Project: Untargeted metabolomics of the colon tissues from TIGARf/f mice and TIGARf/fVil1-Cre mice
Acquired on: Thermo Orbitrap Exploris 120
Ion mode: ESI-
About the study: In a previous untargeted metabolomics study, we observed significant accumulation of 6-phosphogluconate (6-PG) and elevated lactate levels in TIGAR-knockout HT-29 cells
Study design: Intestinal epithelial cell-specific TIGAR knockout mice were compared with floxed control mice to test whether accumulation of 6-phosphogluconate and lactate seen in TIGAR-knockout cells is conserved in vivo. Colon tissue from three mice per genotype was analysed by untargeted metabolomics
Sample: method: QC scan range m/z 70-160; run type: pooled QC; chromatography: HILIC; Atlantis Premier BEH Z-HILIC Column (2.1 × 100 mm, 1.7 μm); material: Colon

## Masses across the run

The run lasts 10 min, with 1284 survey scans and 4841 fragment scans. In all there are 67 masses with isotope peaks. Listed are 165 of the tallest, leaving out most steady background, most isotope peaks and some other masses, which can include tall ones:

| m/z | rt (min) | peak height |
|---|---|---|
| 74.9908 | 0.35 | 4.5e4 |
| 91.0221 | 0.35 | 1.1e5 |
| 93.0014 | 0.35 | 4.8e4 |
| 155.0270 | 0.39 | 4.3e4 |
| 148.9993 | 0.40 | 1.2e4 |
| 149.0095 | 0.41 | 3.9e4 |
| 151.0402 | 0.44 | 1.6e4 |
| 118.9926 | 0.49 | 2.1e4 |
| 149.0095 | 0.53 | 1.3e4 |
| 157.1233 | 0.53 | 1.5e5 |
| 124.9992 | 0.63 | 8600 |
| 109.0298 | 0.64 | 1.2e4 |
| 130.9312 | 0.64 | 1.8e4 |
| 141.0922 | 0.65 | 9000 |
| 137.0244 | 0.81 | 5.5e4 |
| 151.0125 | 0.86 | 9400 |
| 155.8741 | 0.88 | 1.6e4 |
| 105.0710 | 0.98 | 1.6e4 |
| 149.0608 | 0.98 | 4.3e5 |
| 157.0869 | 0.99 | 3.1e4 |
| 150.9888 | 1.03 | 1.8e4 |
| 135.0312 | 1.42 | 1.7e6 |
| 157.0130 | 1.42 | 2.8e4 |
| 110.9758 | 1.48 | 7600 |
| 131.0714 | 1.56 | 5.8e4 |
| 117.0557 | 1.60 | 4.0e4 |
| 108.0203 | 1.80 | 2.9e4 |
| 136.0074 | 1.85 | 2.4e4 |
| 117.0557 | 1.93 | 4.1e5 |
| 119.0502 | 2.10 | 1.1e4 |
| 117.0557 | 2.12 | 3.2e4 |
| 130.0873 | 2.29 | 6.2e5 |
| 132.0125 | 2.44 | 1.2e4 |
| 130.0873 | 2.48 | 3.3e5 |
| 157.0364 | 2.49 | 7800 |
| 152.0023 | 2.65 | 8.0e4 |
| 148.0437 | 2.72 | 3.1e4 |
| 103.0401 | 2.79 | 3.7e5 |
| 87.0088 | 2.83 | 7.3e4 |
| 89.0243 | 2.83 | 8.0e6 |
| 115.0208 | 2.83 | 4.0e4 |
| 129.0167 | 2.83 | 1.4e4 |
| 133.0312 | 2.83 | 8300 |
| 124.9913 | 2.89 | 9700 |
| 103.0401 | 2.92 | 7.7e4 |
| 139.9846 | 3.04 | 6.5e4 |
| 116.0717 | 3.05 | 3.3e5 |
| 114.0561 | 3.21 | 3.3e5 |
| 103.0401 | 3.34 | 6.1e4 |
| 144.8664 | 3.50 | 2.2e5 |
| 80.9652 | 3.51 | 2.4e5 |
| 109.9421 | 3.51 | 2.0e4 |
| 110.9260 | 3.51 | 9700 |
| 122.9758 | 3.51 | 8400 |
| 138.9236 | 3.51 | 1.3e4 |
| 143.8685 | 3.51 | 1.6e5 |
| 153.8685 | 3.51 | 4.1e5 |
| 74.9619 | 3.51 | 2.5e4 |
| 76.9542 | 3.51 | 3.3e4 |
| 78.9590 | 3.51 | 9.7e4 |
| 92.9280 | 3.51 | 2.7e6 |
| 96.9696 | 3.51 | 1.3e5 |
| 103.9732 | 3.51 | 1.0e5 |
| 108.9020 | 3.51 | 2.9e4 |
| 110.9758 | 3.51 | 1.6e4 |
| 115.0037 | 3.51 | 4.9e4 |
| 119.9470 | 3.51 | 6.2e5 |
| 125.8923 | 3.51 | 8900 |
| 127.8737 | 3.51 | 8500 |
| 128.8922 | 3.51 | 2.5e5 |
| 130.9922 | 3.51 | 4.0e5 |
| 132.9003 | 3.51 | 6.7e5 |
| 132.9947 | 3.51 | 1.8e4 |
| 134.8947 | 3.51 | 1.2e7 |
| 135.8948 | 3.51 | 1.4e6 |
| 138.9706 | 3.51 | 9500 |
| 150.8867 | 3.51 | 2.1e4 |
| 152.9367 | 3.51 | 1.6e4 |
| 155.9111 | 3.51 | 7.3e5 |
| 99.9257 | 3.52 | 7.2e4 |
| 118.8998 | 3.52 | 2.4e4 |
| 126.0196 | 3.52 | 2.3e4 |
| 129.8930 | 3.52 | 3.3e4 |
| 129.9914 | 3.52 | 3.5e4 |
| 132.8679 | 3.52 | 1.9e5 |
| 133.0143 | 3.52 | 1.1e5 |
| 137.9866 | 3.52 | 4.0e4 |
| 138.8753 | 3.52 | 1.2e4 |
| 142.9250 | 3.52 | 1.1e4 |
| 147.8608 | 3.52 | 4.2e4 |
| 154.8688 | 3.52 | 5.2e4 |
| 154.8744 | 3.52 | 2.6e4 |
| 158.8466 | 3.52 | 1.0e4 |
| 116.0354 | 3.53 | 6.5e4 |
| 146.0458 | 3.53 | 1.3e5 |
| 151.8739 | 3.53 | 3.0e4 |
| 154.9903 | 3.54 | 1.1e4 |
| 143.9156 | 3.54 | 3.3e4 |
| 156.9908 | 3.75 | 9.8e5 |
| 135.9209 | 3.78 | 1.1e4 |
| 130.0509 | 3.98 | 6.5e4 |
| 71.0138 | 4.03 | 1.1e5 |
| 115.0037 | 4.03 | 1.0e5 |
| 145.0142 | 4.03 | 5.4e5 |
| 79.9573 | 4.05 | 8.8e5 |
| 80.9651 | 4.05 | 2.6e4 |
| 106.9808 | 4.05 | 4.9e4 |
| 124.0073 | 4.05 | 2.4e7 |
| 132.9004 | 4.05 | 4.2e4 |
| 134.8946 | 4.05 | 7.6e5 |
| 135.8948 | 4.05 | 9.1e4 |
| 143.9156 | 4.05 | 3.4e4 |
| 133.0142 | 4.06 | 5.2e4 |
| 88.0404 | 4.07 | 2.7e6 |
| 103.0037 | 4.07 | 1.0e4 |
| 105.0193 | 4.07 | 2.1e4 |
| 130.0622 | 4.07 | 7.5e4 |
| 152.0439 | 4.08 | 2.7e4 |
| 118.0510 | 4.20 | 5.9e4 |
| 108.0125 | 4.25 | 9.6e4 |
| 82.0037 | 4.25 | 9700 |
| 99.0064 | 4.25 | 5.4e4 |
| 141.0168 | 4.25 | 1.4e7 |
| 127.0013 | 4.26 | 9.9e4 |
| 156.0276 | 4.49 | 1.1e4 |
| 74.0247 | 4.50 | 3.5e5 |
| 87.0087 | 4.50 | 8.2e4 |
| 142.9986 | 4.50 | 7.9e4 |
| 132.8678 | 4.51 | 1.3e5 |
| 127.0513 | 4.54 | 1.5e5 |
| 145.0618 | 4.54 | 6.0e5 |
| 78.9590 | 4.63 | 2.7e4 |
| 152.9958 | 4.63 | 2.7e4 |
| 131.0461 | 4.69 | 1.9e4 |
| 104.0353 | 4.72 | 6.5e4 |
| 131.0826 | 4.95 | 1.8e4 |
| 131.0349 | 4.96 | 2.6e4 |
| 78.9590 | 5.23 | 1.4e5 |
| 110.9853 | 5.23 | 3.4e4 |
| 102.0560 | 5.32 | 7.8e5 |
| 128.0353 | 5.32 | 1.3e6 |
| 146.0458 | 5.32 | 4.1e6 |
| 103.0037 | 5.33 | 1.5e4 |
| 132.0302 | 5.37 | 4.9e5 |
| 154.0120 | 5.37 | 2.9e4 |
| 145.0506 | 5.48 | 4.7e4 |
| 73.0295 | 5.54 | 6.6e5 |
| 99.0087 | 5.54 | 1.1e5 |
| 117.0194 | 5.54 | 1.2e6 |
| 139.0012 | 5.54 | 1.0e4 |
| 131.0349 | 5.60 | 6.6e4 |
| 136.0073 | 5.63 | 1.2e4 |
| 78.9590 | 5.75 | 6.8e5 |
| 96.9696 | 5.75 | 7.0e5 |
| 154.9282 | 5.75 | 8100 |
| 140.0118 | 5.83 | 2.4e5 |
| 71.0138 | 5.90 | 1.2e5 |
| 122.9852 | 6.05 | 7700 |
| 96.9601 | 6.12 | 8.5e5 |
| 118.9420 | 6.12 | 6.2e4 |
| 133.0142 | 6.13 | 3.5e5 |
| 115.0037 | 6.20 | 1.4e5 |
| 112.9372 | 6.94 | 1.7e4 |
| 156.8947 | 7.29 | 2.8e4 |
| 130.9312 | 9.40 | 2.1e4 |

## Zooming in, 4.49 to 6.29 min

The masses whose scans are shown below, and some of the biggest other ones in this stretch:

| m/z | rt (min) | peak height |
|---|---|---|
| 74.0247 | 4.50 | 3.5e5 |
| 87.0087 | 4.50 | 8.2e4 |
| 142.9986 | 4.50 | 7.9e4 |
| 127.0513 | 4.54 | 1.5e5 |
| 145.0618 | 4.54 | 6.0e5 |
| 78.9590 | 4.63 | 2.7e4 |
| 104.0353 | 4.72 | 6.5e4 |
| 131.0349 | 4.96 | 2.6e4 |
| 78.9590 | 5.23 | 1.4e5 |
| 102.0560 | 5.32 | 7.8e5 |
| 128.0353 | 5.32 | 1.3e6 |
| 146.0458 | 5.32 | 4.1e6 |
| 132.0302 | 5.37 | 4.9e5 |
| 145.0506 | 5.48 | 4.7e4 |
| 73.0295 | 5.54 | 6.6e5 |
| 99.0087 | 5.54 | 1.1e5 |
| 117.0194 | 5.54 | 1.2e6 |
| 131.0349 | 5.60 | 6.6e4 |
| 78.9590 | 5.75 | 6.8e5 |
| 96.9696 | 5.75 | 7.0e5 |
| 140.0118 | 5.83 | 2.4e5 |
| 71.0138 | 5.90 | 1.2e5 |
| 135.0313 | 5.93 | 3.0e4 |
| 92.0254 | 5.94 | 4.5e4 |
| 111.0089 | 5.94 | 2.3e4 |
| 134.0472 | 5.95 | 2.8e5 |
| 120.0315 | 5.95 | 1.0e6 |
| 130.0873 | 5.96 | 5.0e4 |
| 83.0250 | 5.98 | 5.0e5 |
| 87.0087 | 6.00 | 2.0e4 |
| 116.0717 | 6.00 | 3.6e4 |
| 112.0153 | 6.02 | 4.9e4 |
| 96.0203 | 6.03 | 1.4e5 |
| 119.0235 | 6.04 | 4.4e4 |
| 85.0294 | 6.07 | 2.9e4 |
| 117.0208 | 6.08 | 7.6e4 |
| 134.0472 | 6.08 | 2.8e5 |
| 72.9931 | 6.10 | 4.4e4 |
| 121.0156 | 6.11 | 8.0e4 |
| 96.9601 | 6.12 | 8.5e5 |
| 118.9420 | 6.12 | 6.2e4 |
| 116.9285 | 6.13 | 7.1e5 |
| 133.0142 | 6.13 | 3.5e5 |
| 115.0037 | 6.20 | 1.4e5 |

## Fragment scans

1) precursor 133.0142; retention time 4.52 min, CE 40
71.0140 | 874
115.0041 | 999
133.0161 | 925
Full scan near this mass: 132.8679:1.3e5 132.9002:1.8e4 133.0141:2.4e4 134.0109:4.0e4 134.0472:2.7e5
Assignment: Composition C4H5O5-; not identified further. Estimated probability 1.00.
Peak formulas, by exact mass: 71.0140: C3H3O2-; 115.0041: C4H3O4-

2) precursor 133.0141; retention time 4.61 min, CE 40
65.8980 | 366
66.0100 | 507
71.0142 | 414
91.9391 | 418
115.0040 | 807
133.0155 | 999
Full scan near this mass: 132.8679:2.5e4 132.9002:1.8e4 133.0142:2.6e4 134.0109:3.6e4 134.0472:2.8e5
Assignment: Composition C4H5O5-; not identified further. The spectrum may be mixed.

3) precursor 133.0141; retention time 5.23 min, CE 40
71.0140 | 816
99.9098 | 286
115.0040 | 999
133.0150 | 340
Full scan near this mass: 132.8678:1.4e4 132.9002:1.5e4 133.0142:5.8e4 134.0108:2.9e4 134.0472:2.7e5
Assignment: Composition C4H5O5-; not identified further. Estimated probability 1.00.
Peak formulas, by exact mass: 71.0140: C3H3O2-; 115.0040: C4H3O4-; 133.0150: C4H5O5- precursor

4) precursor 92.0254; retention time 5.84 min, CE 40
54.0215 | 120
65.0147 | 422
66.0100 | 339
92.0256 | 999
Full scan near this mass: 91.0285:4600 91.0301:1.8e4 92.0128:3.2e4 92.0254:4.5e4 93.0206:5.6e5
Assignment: Likely formula C4H3N3 ([M-H]-, ion C4H2N3-). Estimated probability 0.90.
Peak formulas, by exact mass: 65.0147: C3HN2-; 92.0256: C4H2N3- precursor

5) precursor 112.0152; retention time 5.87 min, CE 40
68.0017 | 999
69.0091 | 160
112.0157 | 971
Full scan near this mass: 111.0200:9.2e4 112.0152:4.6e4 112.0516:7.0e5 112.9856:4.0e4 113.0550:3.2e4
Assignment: Likely formula C3H3N3O2 ([M-H]-, ion C3H2N3O2-). Estimated probability 0.98.
Peak formulas, by exact mass: 68.0017: C2N2O-•; 69.0091: C2HN2O-; 112.0157: C3H2N3O2- precursor

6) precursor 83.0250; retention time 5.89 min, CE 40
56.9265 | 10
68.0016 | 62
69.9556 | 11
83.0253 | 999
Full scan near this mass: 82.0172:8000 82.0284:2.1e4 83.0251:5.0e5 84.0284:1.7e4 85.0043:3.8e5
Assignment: Likely formula C3H4N2O ([M-H]-, ion C3H3N2O-). Estimated probability 0.91.
Peak formulas, by exact mass: 68.0016: C2N2O-•; 83.0253: C3H3N2O- precursor

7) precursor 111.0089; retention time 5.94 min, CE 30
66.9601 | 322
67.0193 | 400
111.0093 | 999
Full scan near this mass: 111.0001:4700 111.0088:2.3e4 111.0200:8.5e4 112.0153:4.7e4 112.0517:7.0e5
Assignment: Composition C5H3O3-; not identified further. A better scan would help confirm this. Estimated probability 0.93. The spectrum may be mixed.
Peak formulas, by exact mass: 67.0193: C4H3O-; 111.0093: C5H3O3- precursor

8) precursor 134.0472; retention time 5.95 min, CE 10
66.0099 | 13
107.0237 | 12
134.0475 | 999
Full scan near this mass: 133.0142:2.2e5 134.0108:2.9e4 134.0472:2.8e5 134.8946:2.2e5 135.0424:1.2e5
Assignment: Composition C5H4N5-; not identified further. Estimated probability 1.00.

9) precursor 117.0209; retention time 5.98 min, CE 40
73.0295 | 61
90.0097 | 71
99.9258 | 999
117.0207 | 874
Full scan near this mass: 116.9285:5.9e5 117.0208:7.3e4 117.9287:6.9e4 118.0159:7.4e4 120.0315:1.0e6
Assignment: Reads as inorganic or metal-containing ion. Estimated probability 0.80. The spectrum may be mixed.

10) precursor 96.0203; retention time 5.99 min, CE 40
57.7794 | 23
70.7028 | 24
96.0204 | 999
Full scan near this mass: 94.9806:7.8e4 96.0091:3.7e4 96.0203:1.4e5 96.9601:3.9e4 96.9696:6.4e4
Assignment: Composition C3H2N3O-; not identified further. A better scan would help confirm this.

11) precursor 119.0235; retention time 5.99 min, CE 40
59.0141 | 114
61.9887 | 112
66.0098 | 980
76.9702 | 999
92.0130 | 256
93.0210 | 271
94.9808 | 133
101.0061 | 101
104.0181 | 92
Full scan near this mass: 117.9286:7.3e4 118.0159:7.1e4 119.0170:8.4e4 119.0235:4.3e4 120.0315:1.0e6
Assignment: Fragments with one fitting formula: 59.0141 C2H3O2-. The spectrum may be mixed.

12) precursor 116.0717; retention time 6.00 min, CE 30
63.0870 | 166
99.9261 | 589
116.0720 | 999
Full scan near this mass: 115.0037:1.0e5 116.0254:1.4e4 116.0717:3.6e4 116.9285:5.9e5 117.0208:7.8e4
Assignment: Best ion formula, uncertain: C5H10NO2-.

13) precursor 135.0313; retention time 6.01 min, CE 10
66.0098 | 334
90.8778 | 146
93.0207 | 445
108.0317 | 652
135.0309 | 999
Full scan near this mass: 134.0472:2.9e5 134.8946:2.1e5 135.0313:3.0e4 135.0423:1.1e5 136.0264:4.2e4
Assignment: Composition C5H3N4O-; not identified further. The spectrum may be mixed.

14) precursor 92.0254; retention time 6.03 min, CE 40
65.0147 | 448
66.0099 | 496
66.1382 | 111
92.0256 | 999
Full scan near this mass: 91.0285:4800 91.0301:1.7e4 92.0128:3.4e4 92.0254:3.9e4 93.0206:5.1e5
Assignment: Likely formula C4H3N3 ([M-H]-, ion C4H2N3-). Estimated probability 0.99.
Peak formulas, by exact mass: 65.0147: C3HN2-; 92.0256: C4H2N3- precursor

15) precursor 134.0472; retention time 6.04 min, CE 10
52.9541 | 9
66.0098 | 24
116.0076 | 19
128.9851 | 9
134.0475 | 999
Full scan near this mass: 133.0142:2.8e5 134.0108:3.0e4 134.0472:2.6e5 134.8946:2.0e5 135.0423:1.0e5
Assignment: Composition C5H4N5-; not identified further.

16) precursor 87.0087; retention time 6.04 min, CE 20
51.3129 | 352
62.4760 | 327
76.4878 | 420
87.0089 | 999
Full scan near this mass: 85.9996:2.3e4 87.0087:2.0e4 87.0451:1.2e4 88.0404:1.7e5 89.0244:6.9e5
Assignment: Best ion formula, uncertain: C3H3O3-. Another ion of the same compound would help confirm this.

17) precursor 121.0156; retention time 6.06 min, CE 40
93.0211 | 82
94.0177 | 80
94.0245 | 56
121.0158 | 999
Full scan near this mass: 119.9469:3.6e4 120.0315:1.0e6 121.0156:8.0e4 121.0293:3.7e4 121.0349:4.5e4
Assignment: Best ion formula, uncertain: C4HN4O-. The spectrum may be mixed.

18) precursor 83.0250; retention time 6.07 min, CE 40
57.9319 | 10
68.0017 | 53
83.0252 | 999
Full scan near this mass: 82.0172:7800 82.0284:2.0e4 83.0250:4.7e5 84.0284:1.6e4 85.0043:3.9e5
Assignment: Likely formula C3H4N2O ([M-H]-, ion C3H3N2O-). A better scan would help confirm this. Estimated probability 0.84.
Peak formulas, by exact mass: 68.0017: C2N2O-•; 83.0252: C3H3N2O- precursor

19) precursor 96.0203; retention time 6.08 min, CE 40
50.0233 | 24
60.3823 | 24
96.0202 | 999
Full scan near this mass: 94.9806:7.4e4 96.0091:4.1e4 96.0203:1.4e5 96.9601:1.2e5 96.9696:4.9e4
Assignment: Composition C3H2N3O-; not identified further. A better scan would help confirm this.

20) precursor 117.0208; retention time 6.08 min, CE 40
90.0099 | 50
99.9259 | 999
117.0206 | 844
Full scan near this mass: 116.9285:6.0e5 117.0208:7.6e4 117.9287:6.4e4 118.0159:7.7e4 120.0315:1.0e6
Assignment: Reads as inorganic or metal-containing ion. Estimated probability 0.65. The spectrum may be mixed.

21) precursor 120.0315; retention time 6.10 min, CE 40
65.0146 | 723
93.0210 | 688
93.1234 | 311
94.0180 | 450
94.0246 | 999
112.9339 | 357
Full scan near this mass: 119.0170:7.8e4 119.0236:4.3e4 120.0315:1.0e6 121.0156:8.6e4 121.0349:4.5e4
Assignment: Likely formula C4H3N5 ([M-H]-, ion C4H2N5-). Some main peaks are unassigned, so the spectrum may be mixed.

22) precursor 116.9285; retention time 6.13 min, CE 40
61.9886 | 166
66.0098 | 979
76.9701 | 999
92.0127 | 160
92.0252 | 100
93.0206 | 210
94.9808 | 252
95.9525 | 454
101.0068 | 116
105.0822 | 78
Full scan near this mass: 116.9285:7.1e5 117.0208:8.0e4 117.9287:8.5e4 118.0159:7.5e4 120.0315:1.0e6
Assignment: Reads as inorganic or metal-containing ion. Estimated probability 0.80.

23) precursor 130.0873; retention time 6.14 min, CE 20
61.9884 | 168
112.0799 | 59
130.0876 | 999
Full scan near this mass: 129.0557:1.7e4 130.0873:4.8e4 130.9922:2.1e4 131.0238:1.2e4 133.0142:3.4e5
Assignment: Best ion formula, uncertain: C6H12NO2-. A better scan would help confirm this.

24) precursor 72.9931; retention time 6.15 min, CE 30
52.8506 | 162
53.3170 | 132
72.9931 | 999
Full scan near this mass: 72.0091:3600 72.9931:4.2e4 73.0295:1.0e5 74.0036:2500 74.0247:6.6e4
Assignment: Composition C2HO3-; not identified further. Another ion of the same compound would help confirm this. The spectrum may be mixed.

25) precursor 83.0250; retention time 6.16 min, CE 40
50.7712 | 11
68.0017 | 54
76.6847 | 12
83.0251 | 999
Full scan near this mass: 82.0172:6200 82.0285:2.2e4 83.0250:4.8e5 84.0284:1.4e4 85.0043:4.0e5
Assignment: Likely formula C3H4N2O ([M-H]-, ion C3H3N2O-). A better scan would help confirm this. Estimated probability 0.83.
Peak formulas, by exact mass: 68.0017: C2N2O-•; 83.0251: C3H3N2O- precursor

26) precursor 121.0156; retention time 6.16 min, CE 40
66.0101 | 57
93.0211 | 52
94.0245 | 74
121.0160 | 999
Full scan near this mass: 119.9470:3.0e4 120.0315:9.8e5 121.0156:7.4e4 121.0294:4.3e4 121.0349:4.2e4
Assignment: Best ion formula, uncertain: C4HN4O-. Estimated probability 0.77. The spectrum may be mixed.

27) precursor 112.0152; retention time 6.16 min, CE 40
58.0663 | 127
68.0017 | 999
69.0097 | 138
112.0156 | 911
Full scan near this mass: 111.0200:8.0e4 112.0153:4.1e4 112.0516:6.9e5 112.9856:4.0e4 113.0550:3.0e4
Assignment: Likely formula C3H3N3O2 ([M-H]-, ion C3H2N3O2-). Estimated probability 0.86. The spectrum may be mixed.
Chance of each structure for C3H3N3O2 [M-H]-: Nitroimidazole, O=[N+]([O-])c1ncc[nH]1, p=26%; 3-imino-2-nitrosoprop-2-enamide, N=C=C(N=O)C(N)=O, p=4%; 2H-1,2,4-triazine-3,5-dione, O=c1cn[nH]c(=O)[nH]1, p=3%; not listed, p=67%
Peak formulas, by exact mass: 68.0017: C2N2O-•; 69.0097: C2HN2O-; 112.0156: C3H2N3O2- precursor

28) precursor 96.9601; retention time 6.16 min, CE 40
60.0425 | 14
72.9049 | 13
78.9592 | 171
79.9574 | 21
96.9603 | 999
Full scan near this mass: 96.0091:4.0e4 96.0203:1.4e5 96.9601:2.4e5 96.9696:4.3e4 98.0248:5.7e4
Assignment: Reads as inorganic or metal-containing ion. Estimated probability 0.65.

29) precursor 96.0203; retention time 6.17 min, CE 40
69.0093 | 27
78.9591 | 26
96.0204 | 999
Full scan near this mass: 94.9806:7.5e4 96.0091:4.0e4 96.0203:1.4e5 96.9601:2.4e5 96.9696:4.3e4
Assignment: Likely formula C3H3N3O ([M-H]-, ion C3H2N3O-). Estimated probability 0.99.
Chance of each structure for C3H3N3O [M-H]-: 1H-1,3,5-triazin-2-one, O=c1ncnc[nH]1, p=15%; 2H-triazole-4-carbaldehyde, O=Cc1cn[nH]n1, p=5%; not listed, p=80%
Peak formulas, by exact mass: 69.0093: C2HN2O-; 96.0204: C3H2N3O- precursor

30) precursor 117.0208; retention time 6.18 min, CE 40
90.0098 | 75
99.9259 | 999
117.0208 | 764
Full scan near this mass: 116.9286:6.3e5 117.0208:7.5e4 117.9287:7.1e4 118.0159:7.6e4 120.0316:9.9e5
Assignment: Reads as inorganic or metal-containing ion. Estimated probability 0.80. The spectrum may be mixed.

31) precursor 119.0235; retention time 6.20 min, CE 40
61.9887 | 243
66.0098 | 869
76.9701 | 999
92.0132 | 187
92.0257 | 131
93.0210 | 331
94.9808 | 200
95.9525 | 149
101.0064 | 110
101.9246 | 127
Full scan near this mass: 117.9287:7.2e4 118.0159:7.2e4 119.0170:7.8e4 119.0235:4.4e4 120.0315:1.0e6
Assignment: Unassigned. The spectrum may be mixed.

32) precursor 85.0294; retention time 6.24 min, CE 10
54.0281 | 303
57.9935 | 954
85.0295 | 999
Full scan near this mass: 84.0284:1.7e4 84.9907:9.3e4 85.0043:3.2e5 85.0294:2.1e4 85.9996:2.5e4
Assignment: Best ion formula, uncertain: C4H5O2-. May be an in-source fragment. The spectrum may be mixed.

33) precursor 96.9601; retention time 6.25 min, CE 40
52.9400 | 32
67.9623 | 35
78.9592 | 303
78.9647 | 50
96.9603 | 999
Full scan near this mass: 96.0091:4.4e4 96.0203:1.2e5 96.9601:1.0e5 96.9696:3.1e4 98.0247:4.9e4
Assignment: Reads as inorganic or metal-containing ion. Estimated probability 0.65.

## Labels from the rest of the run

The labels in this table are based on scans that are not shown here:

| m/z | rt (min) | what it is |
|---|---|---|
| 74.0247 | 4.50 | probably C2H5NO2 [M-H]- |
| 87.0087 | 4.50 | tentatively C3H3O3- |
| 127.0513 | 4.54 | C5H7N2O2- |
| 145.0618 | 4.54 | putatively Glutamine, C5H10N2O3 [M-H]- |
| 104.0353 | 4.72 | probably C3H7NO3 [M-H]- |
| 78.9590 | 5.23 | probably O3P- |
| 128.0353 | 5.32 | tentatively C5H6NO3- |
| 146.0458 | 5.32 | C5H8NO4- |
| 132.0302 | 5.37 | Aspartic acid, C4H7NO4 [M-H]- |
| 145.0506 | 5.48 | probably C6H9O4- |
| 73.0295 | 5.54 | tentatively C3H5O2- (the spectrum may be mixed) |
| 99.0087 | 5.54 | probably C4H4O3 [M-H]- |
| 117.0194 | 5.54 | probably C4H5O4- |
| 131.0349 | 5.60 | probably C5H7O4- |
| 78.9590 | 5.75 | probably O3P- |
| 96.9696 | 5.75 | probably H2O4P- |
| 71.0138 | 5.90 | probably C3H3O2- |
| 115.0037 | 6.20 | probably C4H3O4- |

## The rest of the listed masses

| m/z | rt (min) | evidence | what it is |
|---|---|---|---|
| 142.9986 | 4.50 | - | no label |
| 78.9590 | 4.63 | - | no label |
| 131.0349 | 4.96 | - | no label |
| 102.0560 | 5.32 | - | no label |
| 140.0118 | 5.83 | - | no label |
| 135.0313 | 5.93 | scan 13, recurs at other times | probably C5H3N4O- (the spectrum may be mixed) (perhaps background, or a peak's tail) |
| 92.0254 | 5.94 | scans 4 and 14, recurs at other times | probably C4H3N3 [M-H]- (perhaps background, or a peak's tail) |
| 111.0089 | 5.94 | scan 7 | probably C5H3O3- (the spectrum may be mixed) |
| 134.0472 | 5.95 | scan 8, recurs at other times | C5H4N5- (perhaps background, or a peak's tail) |
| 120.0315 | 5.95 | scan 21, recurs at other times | probably C4H3N5 [M-H]- (the spectrum may be mixed) (perhaps background, or a peak's tail) |
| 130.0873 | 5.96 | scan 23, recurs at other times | tentatively C6H12NO2- (perhaps background, or a peak's tail) |
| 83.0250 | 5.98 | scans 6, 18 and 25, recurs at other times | probably C3H4N2O [M-H]- (perhaps background, or a peak's tail) |
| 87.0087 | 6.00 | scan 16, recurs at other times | tentatively C3H3O3- (perhaps background, or a peak's tail) |
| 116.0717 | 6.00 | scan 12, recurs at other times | tentatively C5H10NO2- (perhaps background, or a peak's tail) |
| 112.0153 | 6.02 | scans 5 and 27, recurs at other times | probably C3H3N3O2 [M-H]- (perhaps background, or a peak's tail) |
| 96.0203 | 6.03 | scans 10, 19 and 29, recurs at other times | probably C3H3N3O [M-H]- (perhaps background, or a peak's tail) |
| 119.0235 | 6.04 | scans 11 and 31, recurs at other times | no label (perhaps background, or a peak's tail) |
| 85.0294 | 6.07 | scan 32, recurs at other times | tentatively C4H5O2- (the spectrum may be mixed) (perhaps background, or a peak's tail) |
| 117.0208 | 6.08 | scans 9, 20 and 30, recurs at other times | probably an inorganic or metal-containing ion (perhaps background, or a peak's tail) |
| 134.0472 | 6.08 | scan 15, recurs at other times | probably C5H4N5- (perhaps background, or a peak's tail) |
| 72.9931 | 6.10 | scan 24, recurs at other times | probably C2HO3- (the spectrum may be mixed) (perhaps background, or a peak's tail) |
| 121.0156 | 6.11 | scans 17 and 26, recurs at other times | tentatively C4HN4O- (the spectrum may be mixed) (perhaps background, or a peak's tail) |
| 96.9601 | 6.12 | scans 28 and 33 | probably an inorganic or metal-containing ion |
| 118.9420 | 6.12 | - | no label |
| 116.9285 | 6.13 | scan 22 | probably an inorganic or metal-containing ion |
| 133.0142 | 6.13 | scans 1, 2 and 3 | C4H5O5- |